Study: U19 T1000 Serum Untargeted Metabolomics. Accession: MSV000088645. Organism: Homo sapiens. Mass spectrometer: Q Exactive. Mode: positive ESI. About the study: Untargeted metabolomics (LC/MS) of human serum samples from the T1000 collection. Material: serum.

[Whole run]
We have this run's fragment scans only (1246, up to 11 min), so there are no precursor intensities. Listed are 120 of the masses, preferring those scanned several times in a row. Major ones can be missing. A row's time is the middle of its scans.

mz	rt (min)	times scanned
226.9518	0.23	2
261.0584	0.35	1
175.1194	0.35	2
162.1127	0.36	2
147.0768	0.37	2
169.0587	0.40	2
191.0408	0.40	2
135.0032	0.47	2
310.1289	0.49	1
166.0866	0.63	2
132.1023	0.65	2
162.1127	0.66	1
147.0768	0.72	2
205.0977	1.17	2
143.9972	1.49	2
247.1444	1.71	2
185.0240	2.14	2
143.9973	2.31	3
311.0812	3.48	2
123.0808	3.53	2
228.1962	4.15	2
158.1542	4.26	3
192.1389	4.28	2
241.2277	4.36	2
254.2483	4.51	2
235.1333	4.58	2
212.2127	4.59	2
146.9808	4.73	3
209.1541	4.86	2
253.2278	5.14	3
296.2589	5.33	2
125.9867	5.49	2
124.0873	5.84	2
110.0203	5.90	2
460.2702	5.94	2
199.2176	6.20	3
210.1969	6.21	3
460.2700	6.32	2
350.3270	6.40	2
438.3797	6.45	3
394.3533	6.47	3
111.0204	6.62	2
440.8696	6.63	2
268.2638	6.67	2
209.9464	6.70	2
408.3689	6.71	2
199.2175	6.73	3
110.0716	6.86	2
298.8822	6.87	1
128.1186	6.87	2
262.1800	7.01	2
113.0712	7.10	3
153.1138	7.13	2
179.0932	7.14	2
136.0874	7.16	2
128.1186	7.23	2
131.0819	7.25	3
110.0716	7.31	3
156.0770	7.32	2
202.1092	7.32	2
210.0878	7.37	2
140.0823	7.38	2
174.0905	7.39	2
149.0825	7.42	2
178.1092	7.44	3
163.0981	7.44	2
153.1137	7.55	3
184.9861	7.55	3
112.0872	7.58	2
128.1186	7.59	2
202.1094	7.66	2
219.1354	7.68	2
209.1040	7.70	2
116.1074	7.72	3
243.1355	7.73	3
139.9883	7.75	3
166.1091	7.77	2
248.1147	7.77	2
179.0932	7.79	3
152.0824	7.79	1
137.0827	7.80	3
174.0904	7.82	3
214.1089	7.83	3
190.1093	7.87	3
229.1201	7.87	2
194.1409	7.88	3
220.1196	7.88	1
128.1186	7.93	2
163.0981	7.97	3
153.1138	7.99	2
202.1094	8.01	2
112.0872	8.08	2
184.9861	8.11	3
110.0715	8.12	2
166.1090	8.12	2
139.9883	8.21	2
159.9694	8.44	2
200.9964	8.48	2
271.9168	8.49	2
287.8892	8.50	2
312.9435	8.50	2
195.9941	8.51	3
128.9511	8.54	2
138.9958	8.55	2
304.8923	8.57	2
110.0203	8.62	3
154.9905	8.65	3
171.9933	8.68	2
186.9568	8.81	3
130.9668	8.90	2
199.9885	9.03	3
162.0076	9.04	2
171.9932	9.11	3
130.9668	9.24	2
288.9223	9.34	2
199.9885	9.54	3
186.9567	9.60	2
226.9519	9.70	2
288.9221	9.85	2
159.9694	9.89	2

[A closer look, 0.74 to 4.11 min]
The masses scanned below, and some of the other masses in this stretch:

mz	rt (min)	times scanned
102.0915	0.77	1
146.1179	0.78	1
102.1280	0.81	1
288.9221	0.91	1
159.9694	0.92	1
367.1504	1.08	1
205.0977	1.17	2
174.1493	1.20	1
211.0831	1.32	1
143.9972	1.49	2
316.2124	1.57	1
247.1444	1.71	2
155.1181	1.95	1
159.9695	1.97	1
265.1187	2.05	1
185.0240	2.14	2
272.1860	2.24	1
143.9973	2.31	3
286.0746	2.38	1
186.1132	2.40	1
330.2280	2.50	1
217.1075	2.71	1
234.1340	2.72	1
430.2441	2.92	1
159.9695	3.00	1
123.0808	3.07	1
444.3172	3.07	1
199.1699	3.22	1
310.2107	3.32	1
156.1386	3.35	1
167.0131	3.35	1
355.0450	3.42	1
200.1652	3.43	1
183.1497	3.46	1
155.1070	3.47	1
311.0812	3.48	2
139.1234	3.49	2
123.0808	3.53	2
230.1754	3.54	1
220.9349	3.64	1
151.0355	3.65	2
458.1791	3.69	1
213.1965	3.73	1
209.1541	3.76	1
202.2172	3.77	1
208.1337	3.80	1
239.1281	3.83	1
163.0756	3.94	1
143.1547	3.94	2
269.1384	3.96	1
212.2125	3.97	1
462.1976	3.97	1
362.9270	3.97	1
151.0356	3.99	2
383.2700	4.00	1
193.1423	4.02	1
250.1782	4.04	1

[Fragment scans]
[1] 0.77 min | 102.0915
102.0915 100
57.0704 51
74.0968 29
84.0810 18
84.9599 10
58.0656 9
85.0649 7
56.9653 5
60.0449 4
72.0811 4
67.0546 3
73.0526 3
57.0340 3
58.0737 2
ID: Ion formula C5H12NO+; adduct and structure open. (p = 1.00).
Annotated peaks:
- m/z 57.0340 C3H5O+ (C2H7N lost)
- m/z 57.0704 C4H9+ (CH3NO lost)
- m/z 58.0656 C3H8N+ (C2H4O lost)
- m/z 60.0449 C2H6NO+ (C3H6 lost)
- m/z 67.0546 C5H7+ (H2O + NH3 lost)
- m/z 72.0811 C4H10N+ (CH2O lost)
- m/z 74.0968 C4H12N+ (CO lost)
- m/z 84.0810 C5H10N+ (H2O lost)
- m/z 85.0649 C5H9O+ (NH3 lost)
- m/z 102.0915 C5H12NO+ (precursor)

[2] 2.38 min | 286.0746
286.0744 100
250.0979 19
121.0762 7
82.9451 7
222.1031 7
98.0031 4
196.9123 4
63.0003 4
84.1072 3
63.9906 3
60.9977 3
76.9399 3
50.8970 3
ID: Ion C15H13ClN3O+, likely [M+H]+ of C15H12ClN3O; structure open. (p = 0.93).
Possible structures for C15H12ClN3O [M+H]+ (probability):
- 7-Aminoclonazepam, Nc1ccc2c(c1)C(c1ccccc1Cl)=NCC(=O)N2, p=36%
- C=CCn1c(-c2cccnc2Cl)nc2c(O)cccc21 (in silico), p=3%
- not listed, p=61%
Annotated peaks:
- m/z 63.0003 C2H4Cl+
- m/z 121.0762 C7H9N2+
- m/z 222.1031 C14H12N3+ (CHClO lost)
- m/z 250.0979 C15H12N3O+ (HCl lost)
- m/z 286.0744 C15H13ClN3O+ (precursor)

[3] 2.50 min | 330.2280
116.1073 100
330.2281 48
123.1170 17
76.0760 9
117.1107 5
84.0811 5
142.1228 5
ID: Ion C17H32NO5+, likely [M+H]+ of C17H31NO5; structure open. (p = 0.94). Likely class: Fatty Acyls.
Possible structures for C17H31NO5 [M+H]+ (probability):
- COCCN1C(C)(C)CC(OC(=O)CCCC(=O)O)CC1(C)C (in silico), p=9%
- COCCN1C(C)(C)CC(OC(=O)CCC(=O)OC)CC1(C)C (in silico), p=6%
- not listed, p=85%
Annotated peaks:
- m/z 76.0760 C3H10NO+
- m/z 84.0811 C5H10N+
- m/z 116.1073 C6H14NO+
- m/z 123.1170 C9H15+
- m/z 142.1228 C8H16NO+
- m/z 330.2281 C17H32NO5+ (precursor)

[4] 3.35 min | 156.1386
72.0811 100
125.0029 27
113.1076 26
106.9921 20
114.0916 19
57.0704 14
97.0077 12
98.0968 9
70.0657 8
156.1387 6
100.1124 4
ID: Ion C9H18NO+, likely [M+H]+ of C9H17NO; structure open. (p = 0.77).
Annotated peaks:
- m/z 57.0704 C4H9+ (C5H9NO lost)
- m/z 70.0657 C4H8N+ (C5H10O lost)
- m/z 72.0811 C4H10N+ (C5H8O lost)
- m/z 98.0968 C6H12N+ (C3H6O lost)
- m/z 100.1124 C6H14N+ (C3H4O lost)
- m/z 114.0916 C6H12NO+ (C3H6 lost)
- m/z 156.1387 C9H18NO+ (precursor)

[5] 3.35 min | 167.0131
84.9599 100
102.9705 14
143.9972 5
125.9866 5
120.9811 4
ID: Likely inorganic or metal-containing ion. (p = 0.80)

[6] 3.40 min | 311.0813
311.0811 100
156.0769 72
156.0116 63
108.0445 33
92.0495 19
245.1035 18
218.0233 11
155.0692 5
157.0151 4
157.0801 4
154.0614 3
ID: Sulfadimethoxine, C12H14N4O4S, [M+H]+, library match (level 2). SMILES COc1cc(NS(=O)(=O)c2ccc(N)cc2)nc(OC)n1 The isomer Sulfadoxine (COc1ncnc(NS(=O)(=O)c2ccc(N)cc2)c1OC) fits about as well. Belongs to Benzenoids / Benzene and substituted derivatives.
Annotated peaks:
- m/z 92.0495 C6H6N+
- m/z 108.0445 C6H6NO+
- m/z 154.0614 C6H8N3O2+
- m/z 156.0116 C6H6NO2S+
- m/z 156.0769 C6H10N3O2+
- m/z 218.0233 C6H8N3O4S+ (C6H7N lost)
- m/z 245.1035 C12H13N4O2+ (H2O2S lost)
- m/z 311.0811 C12H15N4O4S+ (precursor)

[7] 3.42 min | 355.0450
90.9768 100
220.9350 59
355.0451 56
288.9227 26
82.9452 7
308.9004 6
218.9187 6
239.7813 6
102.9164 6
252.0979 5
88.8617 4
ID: Elutes with scan 6, and together they fit one molecule, C12H14N4O4S, as [M+H]+ there and [M+2Na-H]+ here. Without that clue: Likely inorganic or metal-containing ion. (p = 0.80)

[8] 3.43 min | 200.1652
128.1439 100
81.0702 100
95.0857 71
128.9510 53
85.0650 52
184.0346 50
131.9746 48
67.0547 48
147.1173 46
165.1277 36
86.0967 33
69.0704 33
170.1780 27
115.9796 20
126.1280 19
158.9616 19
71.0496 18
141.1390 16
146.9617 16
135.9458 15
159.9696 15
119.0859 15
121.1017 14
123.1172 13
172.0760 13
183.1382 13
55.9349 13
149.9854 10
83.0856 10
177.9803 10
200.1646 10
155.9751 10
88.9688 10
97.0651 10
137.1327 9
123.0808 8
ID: Ion formula C11H22NO2+; adduct and structure open. A better scan would help confirm this. (p = 0.94).
Annotated peaks:
- m/z 67.0547 C5H7+
- m/z 69.0704 C5H9+
- m/z 71.0496 C4H7O+
- m/z 81.0702 C6H9+
- m/z 83.0856 C6H11+
- m/z 85.0650 C5H9O+
- m/z 95.0857 C7H11+
- m/z 97.0651 C6H9O+
- m/z 119.0859 C9H11+
- m/z 121.1017 C9H13+
- m/z 123.0808 C8H11O+
- m/z 123.1172 C9H15+ (C2H7NO2 lost)
- m/z 137.1327 C10H17+ (CH5NO2 lost)
- m/z 147.1173 C11H15+ (2 H2O + NH3 lost)
- m/z 165.1277 C11H17O+ (H2O + NH3 lost)
- m/z 183.1382 C11H19O2+ (NH3 lost)
- m/z 200.1646 C11H22NO2+ (precursor)

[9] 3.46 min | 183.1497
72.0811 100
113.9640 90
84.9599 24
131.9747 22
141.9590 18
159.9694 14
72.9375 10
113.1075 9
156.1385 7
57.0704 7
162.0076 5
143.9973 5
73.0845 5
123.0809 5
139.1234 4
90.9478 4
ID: Ion C10H19N2O+, likely [M+H]+ of C10H18N2O; structure open. Some main peaks are unassigned, so the spectrum may be mixed.

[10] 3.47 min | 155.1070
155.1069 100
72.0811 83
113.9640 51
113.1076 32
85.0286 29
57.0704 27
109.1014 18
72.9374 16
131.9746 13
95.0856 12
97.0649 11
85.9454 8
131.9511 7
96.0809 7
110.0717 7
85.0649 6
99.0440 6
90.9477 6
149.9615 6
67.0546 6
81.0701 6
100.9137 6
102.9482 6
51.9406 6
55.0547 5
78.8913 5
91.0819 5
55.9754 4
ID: Best ion formula, uncertain: C9H15O2+.

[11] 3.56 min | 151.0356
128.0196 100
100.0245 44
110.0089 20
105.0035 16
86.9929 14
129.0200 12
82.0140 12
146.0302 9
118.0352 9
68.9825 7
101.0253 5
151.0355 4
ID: Reads as magnesium adduct ion (MgC5H7N2O2+). (p = 0.79)

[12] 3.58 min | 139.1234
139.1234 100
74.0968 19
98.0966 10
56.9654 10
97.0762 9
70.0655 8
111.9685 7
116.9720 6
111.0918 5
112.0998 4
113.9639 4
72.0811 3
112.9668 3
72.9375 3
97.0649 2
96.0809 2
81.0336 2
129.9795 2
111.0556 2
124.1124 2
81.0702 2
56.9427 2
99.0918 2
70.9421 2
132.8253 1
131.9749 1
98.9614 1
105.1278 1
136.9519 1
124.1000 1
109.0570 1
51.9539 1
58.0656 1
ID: Best ion formula, uncertain: C8H15N2+. This spectrum alone may not be enough to confirm it. (p = 0.73).
Annotated peaks:
- m/z 58.0656 C3H8N+ (C5H7N lost)
- m/z 70.0655 C4H8N+ (C4H7N lost)
- m/z 72.0811 C4H10N+ (C4H5N lost)
- m/z 74.0968 C4H12N+ (C4H3N lost)
- m/z 81.0702 C6H9+ (C2H6N2 lost)
- m/z 96.0809 C6H10N+ (C2H5N lost)
- m/z 97.0762 C5H9N2+ (C3H6 lost)
- m/z 98.0966 C6H12N+ (C2H3N lost)
- m/z 99.0918 C5H11N2+ (C3H4 lost)
- m/z 111.0918 C6H11N2+ (C2H4 lost)
- m/z 139.1234 C8H15N2+ (precursor)

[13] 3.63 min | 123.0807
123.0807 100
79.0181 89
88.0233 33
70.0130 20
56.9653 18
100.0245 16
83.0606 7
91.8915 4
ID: Ion C8H11O+, likely [M+H]+ of C8H10O; structure open. (p = 0.97).
Annotated peaks:
- m/z 79.0181 C5H3O+ (C3H8 lost)
- m/z 123.0807 C8H11O+ (precursor)

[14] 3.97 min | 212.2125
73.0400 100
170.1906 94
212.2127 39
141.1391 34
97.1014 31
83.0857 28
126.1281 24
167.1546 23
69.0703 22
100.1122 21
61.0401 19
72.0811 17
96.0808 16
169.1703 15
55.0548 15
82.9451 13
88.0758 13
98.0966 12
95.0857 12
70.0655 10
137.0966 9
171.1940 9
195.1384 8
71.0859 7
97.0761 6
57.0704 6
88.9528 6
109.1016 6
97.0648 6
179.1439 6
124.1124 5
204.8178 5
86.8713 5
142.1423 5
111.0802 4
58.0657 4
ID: Ion C12H26N3+, likely [M+H]+ of C12H25N3; structure open. A better scan would help confirm this. (p = 0.82).
Annotated peaks:
- m/z 55.0548 C4H7+
- m/z 57.0704 C4H9+
- m/z 58.0657 C3H8N+
- m/z 69.0703 C5H9+
- m/z 70.0655 C4H8N+
- m/z 71.0859 C5H11+
- m/z 72.0811 C4H10N+
- m/z 83.0857 C6H11+
- m/z 95.0857 C7H11+
- m/z 96.0808 C6H10N+
- m/z 97.0761 C5H9N2+
- m/z 97.1014 C7H13+
- m/z 98.0966 C6H12N+
- m/z 100.1122 C6H14N+
- m/z 109.1016 C8H13+
- m/z 124.1124 C8H14N+ (C4H12N2 lost)
- m/z 126.1281 C8H16N+ (C4H10N2 lost)
- m/z 141.1391 C8H17N2+ (C4H9N lost)
- m/z 167.1546 C10H19N2+ (C2H7N lost)
- m/z 169.1703 C10H21N2+ (C2H5N lost)
- m/z 170.1906 C11H24N+ (CH2N2 lost)
- m/z 212.2127 C12H26N3+ (precursor)

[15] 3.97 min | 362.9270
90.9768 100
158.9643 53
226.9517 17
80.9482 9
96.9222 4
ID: Likely salt cluster ion. (p = 0.94)

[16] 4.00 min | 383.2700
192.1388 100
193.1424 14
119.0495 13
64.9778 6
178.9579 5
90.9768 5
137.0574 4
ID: Likely DEET, CCN(CC)C(=O)c1cccc(C)c1 (C12H17NO, [2M+H]+). (p = 0.86). Likely class: Benzene and substituted derivatives. This ion alone may not settle the call.
Annotated peaks:
- m/z 119.0495 C8H7O+
- m/z 192.1388 C12H18NO+

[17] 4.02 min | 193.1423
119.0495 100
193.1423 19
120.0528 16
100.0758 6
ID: Ion formula C12H18NO+; adduct and structure open. The selected precursor is its M+1 isotope peak. (p = 0.98)

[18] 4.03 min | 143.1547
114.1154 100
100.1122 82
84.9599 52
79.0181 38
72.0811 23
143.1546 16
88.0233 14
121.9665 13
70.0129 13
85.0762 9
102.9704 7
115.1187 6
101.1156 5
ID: Ion C8H19N2+, likely [M+H]+ of C8H18N2; structure open. (p = 0.74).
Annotated peaks:
- m/z 72.0811 C4H10N+ (C4H9N lost)
- m/z 85.0762 C4H9N2+ (C4H10 lost)
- m/z 100.1122 C6H14N+ (C2H5N lost)
- m/z 143.1546 C8H19N2+ (precursor)

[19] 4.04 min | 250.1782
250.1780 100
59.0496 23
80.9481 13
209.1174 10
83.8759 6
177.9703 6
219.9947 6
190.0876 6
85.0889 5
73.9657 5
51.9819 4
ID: Ion formula C13H25NNaO2+; adduct and structure open. This ion alone may not settle the call.

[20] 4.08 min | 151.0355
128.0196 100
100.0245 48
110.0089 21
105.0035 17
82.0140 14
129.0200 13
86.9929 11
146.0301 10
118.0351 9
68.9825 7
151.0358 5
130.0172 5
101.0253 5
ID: Reads as magnesium adduct ion (MgC5H7N2O2+). (p = 0.79)

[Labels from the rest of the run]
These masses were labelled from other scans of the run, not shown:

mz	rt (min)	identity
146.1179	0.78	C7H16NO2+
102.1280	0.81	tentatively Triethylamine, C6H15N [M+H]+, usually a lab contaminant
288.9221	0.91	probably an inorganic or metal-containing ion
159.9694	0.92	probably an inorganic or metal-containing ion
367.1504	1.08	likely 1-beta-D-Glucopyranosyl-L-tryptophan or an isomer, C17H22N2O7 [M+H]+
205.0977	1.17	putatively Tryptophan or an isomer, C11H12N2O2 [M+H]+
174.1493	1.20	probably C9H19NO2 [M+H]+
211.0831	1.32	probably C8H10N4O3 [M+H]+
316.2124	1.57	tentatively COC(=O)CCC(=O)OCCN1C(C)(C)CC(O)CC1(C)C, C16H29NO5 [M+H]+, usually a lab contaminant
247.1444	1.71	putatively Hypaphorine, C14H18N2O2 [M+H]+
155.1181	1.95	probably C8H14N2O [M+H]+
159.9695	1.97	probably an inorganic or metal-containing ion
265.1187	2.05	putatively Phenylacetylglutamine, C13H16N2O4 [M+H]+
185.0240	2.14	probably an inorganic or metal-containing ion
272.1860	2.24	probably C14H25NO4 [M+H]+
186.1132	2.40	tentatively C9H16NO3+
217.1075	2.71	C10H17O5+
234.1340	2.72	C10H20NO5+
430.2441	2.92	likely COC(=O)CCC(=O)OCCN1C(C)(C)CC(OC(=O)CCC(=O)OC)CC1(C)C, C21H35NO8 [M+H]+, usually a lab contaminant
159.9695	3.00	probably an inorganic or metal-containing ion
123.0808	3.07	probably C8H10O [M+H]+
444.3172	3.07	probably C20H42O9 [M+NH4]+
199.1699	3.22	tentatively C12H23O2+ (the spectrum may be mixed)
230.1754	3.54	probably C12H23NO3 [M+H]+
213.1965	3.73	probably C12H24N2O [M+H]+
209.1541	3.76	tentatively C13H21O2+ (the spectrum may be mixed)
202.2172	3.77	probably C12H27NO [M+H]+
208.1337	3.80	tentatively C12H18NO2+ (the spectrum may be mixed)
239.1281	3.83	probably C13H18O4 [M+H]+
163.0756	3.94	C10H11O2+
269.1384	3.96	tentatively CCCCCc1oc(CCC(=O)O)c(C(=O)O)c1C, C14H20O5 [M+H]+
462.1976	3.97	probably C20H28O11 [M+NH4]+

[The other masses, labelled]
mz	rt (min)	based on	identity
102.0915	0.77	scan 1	C5H12NO+
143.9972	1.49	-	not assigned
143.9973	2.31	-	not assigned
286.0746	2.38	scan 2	probably C15H12ClN3O [M+H]+
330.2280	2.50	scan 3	probably C17H31NO5 [M+H]+
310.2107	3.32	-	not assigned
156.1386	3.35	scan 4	probably C9H17NO [M+H]+
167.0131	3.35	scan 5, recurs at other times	probably an inorganic or metal-containing ion (perhaps background, or a peak's tail)
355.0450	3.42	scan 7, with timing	probably [M+2Na-H]+ of the molecule that gives 311.0812 (putatively Sulfadimethoxine or an isomer), often an added standard
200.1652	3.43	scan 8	probably C11H22NO2+
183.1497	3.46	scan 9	probably C10H18N2O [M+H]+ (the spectrum may be mixed)
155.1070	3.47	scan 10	tentatively C9H15O2+
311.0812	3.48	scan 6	putatively Sulfadimethoxine or an isomer, C12H14N4O4S [M+H]+, often an added standard
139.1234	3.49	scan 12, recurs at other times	tentatively C8H15N2+ (perhaps background, or a peak's tail)
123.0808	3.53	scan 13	probably C8H10O [M+H]+
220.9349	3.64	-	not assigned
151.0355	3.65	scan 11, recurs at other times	probably a magnesium adduct ion (perhaps background, or a peak's tail)
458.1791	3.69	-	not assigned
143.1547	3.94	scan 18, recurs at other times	probably C8H18N2 [M+H]+ (perhaps background, or a peak's tail)
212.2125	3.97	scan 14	probably C12H25N3 [M+H]+
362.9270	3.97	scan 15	probably a salt cluster ion
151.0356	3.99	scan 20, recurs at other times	probably a magnesium adduct ion (perhaps background, or a peak's tail)
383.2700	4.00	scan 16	likely DEET, C12H17NO [2M+H]+
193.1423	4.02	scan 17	perhaps an isotope peak of C12H18NO+
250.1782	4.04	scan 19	probably C13H25NNaO2+

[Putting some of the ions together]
- At 3.48 min, 2 masses probably come from one molecule, putatively Sulfadimethoxine or an isomer (C12H14N4O4S), often an added standard: 311.0812 [M+H]+ and 355.0450 [M+2Na-H]+.